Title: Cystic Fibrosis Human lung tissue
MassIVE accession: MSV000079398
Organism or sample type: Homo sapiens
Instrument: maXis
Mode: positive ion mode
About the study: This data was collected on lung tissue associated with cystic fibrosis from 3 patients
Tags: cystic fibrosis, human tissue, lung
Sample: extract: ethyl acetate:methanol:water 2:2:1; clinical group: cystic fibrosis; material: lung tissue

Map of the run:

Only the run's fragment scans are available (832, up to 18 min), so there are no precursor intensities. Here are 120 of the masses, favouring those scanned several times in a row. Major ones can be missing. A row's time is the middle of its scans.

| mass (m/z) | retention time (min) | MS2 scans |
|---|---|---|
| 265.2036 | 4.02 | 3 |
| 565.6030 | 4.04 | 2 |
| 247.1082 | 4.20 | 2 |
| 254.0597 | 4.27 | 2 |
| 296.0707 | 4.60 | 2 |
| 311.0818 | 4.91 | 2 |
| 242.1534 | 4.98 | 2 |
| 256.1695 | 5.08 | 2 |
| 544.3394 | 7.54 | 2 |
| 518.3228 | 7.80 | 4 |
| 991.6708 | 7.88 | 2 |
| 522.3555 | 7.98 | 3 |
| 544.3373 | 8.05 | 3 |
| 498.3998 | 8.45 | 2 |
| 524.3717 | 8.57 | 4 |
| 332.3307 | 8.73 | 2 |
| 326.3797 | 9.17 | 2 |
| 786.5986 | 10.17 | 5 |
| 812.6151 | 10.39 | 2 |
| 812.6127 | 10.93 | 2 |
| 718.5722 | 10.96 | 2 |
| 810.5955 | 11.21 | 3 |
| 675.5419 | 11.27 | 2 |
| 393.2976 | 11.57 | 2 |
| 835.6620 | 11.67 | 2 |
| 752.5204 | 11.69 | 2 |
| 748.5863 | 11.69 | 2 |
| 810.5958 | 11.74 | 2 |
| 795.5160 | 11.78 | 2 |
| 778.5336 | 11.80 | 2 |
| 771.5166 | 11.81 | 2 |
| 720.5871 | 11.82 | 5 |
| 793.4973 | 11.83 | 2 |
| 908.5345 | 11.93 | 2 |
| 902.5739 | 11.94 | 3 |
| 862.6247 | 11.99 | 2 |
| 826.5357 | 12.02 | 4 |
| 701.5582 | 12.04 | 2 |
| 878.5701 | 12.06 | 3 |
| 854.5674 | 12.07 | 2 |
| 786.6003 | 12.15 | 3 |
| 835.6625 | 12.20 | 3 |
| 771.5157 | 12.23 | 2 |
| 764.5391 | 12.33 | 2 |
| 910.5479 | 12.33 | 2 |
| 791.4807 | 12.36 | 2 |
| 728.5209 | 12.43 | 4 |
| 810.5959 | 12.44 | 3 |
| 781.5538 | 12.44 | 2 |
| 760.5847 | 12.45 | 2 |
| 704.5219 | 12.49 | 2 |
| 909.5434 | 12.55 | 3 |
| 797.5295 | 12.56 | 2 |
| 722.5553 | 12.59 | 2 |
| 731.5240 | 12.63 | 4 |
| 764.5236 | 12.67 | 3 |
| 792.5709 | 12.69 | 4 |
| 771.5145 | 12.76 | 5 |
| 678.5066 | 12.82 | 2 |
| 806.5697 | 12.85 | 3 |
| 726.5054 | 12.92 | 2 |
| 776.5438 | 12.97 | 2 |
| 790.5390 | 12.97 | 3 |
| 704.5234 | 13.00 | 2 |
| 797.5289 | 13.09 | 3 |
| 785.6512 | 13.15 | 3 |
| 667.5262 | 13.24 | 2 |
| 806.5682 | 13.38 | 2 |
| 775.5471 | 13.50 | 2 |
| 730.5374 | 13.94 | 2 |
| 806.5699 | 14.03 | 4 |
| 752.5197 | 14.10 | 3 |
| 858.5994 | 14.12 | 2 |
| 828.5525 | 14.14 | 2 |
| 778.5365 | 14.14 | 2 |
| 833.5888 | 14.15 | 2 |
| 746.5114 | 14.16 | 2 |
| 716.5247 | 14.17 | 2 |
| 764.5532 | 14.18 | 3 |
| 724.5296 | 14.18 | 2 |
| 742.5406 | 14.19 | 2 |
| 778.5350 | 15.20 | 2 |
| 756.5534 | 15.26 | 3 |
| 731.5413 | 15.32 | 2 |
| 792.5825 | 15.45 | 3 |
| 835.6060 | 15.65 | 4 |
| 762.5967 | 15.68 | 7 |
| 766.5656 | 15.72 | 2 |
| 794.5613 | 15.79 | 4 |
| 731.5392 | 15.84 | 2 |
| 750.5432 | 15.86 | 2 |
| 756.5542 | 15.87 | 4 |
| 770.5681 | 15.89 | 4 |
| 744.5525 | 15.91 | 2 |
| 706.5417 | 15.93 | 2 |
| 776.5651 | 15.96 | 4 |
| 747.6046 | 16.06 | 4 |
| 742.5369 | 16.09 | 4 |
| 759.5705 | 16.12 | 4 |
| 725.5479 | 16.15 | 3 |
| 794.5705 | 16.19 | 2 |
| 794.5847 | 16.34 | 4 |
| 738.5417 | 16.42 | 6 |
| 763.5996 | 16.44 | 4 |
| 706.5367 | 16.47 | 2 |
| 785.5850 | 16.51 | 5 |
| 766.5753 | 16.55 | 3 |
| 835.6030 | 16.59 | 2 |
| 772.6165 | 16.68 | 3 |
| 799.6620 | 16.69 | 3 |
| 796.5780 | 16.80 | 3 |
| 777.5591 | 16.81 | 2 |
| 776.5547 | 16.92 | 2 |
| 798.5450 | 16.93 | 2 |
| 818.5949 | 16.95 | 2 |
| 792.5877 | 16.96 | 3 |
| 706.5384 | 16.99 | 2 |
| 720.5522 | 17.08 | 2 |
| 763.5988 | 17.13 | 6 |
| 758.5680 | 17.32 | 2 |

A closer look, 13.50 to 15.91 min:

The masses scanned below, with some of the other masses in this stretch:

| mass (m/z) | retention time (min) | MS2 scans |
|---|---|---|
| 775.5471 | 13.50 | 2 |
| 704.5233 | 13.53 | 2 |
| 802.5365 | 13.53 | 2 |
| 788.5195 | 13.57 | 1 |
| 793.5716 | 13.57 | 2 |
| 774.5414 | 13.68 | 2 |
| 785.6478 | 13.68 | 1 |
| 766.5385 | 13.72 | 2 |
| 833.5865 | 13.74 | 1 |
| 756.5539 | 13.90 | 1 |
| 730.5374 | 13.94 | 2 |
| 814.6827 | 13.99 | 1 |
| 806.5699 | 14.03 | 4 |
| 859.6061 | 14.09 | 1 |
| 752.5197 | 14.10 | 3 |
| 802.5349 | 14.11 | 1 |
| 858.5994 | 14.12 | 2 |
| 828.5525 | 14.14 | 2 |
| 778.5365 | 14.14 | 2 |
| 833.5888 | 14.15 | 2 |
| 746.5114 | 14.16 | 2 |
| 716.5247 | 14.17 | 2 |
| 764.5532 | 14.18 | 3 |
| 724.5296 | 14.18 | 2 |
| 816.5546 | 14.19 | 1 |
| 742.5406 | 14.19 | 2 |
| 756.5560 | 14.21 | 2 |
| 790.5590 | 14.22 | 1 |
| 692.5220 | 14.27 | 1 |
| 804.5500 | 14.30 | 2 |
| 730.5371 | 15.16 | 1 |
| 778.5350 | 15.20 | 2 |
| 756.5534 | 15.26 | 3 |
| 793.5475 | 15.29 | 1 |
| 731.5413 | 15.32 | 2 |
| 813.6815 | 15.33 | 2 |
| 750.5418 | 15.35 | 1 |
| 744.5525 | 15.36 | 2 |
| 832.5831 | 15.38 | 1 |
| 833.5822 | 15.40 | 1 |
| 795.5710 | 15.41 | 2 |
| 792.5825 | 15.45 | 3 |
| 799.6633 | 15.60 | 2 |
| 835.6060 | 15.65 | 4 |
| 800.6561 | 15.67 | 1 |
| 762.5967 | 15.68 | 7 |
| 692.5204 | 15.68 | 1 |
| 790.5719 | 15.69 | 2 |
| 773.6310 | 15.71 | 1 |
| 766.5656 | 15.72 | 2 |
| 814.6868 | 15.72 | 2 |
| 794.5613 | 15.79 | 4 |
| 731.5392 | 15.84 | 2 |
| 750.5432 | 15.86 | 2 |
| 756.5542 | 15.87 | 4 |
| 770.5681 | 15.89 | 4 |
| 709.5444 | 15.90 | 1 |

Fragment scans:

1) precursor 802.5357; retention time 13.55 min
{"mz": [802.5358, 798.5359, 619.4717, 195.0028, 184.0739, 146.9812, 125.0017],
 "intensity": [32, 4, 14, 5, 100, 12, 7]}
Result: Likely formula C46H76NO8P ([M+H]+, ion C46H77NO8P+). This scan alone may not settle the call.

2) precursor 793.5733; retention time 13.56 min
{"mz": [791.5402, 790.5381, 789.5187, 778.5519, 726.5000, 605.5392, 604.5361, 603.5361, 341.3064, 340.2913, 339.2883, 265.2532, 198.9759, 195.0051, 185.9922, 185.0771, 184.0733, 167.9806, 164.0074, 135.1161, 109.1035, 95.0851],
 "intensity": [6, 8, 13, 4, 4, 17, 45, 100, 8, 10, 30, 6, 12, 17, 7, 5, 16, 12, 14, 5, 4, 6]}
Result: Best ion formula, uncertain: C41H82N2O10P+. This ion alone may not settle the call.

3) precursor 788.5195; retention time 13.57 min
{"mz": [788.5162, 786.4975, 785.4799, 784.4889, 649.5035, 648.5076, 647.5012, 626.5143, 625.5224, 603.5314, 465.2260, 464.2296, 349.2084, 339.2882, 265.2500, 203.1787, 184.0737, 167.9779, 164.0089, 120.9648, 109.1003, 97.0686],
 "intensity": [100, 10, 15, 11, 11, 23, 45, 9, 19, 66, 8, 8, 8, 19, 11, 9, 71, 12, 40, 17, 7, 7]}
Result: Mass differences fit C2H8NO4P to 647.5012. Best ion formula, uncertain: C43H76NNaO8P+.

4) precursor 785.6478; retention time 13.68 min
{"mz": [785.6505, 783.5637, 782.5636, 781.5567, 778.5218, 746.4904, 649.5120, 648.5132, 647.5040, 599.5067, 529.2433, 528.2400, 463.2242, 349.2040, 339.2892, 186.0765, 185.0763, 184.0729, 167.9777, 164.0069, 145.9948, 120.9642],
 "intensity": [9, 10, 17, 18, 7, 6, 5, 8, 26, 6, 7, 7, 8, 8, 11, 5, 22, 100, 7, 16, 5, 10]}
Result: Likely the lipid SM 40:2;O2 (C45H89N2O6P, [M+H]+). This scan alone may not settle the call.

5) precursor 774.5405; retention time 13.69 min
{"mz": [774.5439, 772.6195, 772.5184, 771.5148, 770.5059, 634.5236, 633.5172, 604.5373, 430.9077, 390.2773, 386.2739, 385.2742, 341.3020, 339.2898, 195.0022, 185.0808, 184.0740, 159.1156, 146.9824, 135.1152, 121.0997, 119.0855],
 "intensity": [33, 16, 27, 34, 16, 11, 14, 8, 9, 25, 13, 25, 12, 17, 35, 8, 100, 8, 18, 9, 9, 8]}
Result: Mass differences fit C2H8NO4P to 633.5172. Best ion formula, uncertain: C45H77NO7P+.

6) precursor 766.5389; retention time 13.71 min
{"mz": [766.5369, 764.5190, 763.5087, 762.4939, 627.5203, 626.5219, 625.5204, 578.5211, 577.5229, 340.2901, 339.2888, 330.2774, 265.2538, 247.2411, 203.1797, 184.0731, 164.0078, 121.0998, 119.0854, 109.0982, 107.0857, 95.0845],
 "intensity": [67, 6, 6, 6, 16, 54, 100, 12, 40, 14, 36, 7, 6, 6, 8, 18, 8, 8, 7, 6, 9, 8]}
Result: Peaks explained: 626.5219 C37H73NO4P+, 577.5229 C37H69O4+. Composition C43H77NO8P+; not identified further. Likely class: Glycerophospholipids.

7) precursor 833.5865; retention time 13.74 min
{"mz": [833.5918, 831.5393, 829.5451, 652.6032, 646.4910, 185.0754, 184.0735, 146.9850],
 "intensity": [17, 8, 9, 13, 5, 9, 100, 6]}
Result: Likely the lipid PC 40:7 (C48H82NO8P, [M+H]+). What was isolated is the M+1 isotope of that ion.

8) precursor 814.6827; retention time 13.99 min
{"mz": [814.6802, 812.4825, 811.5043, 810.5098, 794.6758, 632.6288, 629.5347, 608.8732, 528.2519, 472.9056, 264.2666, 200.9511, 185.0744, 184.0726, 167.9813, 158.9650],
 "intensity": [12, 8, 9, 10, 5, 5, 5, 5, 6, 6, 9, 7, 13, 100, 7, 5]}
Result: Tentatively the lipid SM 42:2;O2 (C47H93N2O6P, [M+H]+). What was isolated is the M+1 isotope of that ion.

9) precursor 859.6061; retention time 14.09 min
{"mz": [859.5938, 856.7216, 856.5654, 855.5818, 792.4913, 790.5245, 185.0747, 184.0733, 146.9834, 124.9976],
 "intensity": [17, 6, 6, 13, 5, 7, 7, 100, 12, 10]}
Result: Likely the lipid PC 42:8 (C50H84NO8P, [M+H]+). What was isolated is the M+1 isotope of that ion.

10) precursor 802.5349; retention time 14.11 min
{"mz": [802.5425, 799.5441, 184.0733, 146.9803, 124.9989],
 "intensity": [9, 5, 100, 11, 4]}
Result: Composition C44H78NNaO8P+; not identified further.

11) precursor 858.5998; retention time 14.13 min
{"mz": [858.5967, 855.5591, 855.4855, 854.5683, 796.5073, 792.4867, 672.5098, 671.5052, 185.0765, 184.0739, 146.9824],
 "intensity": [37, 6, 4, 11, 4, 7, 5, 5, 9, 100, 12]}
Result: Lipid PC 42:8 (C50H84NO8P, [M+H]+); chains and positions are not fixed.

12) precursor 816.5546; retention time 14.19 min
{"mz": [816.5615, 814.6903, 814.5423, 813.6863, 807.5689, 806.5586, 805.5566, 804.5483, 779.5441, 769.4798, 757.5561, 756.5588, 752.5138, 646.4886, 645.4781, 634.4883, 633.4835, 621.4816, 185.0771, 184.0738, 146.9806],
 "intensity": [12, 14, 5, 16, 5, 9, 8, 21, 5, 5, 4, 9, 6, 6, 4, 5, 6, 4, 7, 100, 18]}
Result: Best ion formula, uncertain: C47H79NO8P+.

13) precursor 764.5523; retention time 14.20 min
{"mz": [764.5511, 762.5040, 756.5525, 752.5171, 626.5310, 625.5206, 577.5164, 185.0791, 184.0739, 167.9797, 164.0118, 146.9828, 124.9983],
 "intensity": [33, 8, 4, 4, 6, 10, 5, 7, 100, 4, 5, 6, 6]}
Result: Tentatively the lipid PC O-36:6 (C44H78NO7P, [M+H]+). This scan alone may not settle the call.

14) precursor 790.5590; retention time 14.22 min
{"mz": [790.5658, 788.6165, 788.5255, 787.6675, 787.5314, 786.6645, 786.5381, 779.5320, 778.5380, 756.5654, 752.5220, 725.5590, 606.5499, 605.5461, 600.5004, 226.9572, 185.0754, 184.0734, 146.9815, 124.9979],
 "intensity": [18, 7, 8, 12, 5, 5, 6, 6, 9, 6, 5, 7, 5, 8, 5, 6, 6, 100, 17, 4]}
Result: Likely formula C42H80NO10P ([M+H]+, ion C42H81NO10P+). Likely class: Glycerophospholipids.

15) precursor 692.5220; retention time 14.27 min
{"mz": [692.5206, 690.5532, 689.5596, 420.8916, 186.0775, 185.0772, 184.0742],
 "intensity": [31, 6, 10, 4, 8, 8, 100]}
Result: Lipid: PC 29:0 (C37H74NO8P, [M+H]+).

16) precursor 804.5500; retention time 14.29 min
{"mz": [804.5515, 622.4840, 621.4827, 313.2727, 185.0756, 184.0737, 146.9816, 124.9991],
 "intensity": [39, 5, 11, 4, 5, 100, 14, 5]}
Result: Composition C44H80NNaO8P+; not identified further. Likely class: Glycerophospholipids.

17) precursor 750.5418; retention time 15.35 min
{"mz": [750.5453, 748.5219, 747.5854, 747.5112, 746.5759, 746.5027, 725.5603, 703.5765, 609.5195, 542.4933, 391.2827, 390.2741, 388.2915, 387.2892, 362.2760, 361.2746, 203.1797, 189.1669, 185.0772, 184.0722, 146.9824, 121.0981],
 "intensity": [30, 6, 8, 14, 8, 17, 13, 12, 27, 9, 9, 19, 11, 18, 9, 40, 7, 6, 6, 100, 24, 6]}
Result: Fragments: 390.2741 C20H41NO4P+, 387.2892 C25H39O3+, 361.2746 C23H37O3+. Composition C43H77NO7P+; not identified further. Likely class: Glycerophospholipids.

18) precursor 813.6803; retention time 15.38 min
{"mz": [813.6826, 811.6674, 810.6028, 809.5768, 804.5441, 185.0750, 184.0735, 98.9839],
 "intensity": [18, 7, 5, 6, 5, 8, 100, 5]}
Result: Likely the lipid SM 42:2;O2 (C47H93N2O6P, [M+H]+). This scan alone may not settle the call.

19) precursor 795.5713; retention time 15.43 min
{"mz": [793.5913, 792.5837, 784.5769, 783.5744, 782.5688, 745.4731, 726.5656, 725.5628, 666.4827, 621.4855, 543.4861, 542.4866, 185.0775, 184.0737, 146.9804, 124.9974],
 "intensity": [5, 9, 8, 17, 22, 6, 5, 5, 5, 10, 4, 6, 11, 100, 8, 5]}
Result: Tentatively the lipid SM 38:2;O2 (C43H85N2O6P, [M+K]+).

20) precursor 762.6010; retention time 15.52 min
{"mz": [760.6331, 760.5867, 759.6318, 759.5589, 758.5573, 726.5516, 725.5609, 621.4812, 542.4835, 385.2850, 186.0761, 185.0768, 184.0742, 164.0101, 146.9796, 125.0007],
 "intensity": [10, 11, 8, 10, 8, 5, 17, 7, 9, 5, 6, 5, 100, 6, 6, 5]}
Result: Lipid PC 34:0 (C42H84NO8P, [M+H]+); chains and positions are not fixed.

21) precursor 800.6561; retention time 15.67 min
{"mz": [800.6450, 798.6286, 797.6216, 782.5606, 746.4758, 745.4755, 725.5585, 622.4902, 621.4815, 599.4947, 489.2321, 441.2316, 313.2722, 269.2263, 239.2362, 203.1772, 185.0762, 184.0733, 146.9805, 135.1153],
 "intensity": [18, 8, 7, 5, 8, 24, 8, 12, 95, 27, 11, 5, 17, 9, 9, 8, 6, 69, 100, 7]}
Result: Assigned product ions: 621.4815 C34H70O7P+, 313.2722 C19H37O3+, 269.2263 C20H29+, 239.2362 C16H31O+. Composition C46H91NO7P+; not identified further. Likely class: Glycerophospholipids.

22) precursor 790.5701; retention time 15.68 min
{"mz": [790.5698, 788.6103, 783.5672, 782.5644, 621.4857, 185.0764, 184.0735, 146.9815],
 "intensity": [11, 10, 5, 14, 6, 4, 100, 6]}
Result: Likely the lipid PC O-38:7 (C46H80NO7P, [M+H]+).

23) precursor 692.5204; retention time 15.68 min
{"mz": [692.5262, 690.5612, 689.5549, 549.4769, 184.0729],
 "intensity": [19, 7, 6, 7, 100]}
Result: Likely formula C37H74NO8P ([M+H]+, ion C37H75NO8P+).

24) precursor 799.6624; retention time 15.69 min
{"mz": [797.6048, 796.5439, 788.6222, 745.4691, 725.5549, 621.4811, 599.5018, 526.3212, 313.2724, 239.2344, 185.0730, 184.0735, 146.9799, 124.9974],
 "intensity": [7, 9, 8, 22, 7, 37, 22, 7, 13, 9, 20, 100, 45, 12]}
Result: Assigned ions: 313.2724 C19H37O3+, 239.2344 C16H31O+. Lipid SM 41:2;O2 (C46H91N2O6P, [M+H]+); chains and positions are not fixed.

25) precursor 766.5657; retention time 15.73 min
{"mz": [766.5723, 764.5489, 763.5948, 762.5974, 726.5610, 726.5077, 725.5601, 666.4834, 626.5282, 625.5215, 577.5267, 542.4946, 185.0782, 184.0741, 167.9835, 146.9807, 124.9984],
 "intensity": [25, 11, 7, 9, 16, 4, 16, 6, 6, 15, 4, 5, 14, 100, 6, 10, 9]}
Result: Fragment formulas: 666.4834 C38H69NO6P+, 625.5215 C34H74O7P+, 577.5267 C34H74O4P+. Likely the lipid PC 32:0;O2 (C40H80NO10P, [M+H]+).

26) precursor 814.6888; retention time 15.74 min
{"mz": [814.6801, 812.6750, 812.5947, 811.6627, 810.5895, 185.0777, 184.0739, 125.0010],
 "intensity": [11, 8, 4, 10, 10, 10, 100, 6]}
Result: Likely the lipid SM 42:2;O2 (C47H93N2O6P, [M+H]+). What was isolated is the M+1 isotope of that ion.

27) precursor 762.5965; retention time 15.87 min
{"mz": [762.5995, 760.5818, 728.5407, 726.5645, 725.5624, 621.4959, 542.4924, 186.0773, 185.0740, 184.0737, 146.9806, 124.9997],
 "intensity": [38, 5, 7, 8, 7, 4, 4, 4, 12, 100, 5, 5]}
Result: Likely formula C42H84NO8P ([M+H]+, ion C42H85NO8P+). Likely class: Glycerophospholipids.

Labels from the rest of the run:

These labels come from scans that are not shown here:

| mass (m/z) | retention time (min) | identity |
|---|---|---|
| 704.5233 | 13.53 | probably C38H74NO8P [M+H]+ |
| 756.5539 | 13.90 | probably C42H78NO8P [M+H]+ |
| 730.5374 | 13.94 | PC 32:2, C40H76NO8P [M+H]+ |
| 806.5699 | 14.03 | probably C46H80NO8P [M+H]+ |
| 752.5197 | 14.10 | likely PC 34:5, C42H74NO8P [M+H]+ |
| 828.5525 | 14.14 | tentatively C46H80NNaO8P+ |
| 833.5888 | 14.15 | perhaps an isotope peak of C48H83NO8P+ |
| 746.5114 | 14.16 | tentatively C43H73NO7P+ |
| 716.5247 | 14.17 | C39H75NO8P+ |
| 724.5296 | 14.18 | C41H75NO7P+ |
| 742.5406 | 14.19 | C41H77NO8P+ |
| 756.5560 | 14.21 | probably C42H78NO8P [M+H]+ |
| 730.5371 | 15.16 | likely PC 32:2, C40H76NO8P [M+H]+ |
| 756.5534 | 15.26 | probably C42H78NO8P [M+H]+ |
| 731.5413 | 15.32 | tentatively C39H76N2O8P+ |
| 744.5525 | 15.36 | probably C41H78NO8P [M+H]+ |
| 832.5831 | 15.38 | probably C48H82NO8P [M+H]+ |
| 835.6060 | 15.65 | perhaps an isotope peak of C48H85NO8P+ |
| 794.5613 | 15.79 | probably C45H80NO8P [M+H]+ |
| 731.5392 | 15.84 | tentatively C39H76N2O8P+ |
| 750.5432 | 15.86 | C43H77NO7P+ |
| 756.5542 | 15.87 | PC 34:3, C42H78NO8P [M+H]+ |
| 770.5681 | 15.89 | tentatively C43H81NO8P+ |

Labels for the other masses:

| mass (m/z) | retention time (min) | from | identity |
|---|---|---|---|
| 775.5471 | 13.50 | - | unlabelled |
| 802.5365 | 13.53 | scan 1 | probably C46H76NO8P [M+H]+ |
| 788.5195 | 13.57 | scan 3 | tentatively C43H76NNaO8P+ |
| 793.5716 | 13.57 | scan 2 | tentatively C41H82N2O10P+ |
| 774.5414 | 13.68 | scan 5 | tentatively C45H77NO7P+ |
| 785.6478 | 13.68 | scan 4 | likely SM 40:2;O2, C45H89N2O6P [M+H]+ |
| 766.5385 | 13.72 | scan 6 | C43H77NO8P+ |
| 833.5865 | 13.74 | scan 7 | perhaps an isotope peak of C48H83NO8P+ |
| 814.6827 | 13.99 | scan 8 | perhaps an isotope peak of C47H94N2O6P+ |
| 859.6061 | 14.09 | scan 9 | perhaps an isotope peak of C50H85NO8P+ |
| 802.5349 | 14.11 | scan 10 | C44H78NNaO8P+ |
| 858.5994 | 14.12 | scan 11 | PC 42:8, C50H84NO8P [M+H]+ |
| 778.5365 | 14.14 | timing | probably [M+Na]+ of the molecule that gives 756.5560 (C42H78NO8P) |
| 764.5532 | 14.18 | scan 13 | tentatively PC O-36:6, C44H78NO7P [M+H]+ |
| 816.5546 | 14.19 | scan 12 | tentatively C47H79NO8P+ |
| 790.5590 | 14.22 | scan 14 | probably C42H80NO10P [M+H]+ |
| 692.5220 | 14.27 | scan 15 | PC 29:0, C37H74NO8P [M+H]+ |
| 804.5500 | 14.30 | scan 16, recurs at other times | C44H80NNaO8P+ (perhaps background, or a peak's tail) |
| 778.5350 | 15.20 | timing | probably [M+Na]+ of the molecule that gives 756.5534 (C42H78NO8P) |
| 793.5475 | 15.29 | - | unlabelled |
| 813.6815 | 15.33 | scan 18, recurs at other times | likely SM 42:2;O2, C47H93N2O6P [M+H]+ (perhaps background, or a peak's tail) |
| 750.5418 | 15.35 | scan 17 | C43H77NO7P+ |
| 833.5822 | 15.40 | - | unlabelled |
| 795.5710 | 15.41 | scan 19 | tentatively SM 38:2;O2, C43H85N2O6P [M+K]+ |
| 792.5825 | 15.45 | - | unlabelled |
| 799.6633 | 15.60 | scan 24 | SM 41:2;O2, C46H91N2O6P [M+H]+ |
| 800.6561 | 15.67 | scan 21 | C46H91NO7P+ |
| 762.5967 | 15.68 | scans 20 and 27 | PC 34:0, C42H84NO8P [M+H]+ |
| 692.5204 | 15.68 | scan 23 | probably C37H74NO8P [M+H]+ |
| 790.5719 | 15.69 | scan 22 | likely PC O-38:7, C46H80NO7P [M+H]+ |
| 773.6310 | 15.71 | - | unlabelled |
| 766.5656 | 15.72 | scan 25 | likely PC 32:0;O2, C40H80NO10P [M+H]+ |
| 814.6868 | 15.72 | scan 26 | perhaps an isotope peak of C47H94N2O6P+ |
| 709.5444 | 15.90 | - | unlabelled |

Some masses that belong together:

- At 14.21 min, 2 masses probably come from one molecule, C42H78NO8P: 756.5560 [M+H]+ and 778.5365 [M+Na]+.
- At 15.26 min, 2 masses probably come from one molecule, C42H78NO8P: 756.5534 [M+H]+ and 778.5350 [M+Na]+.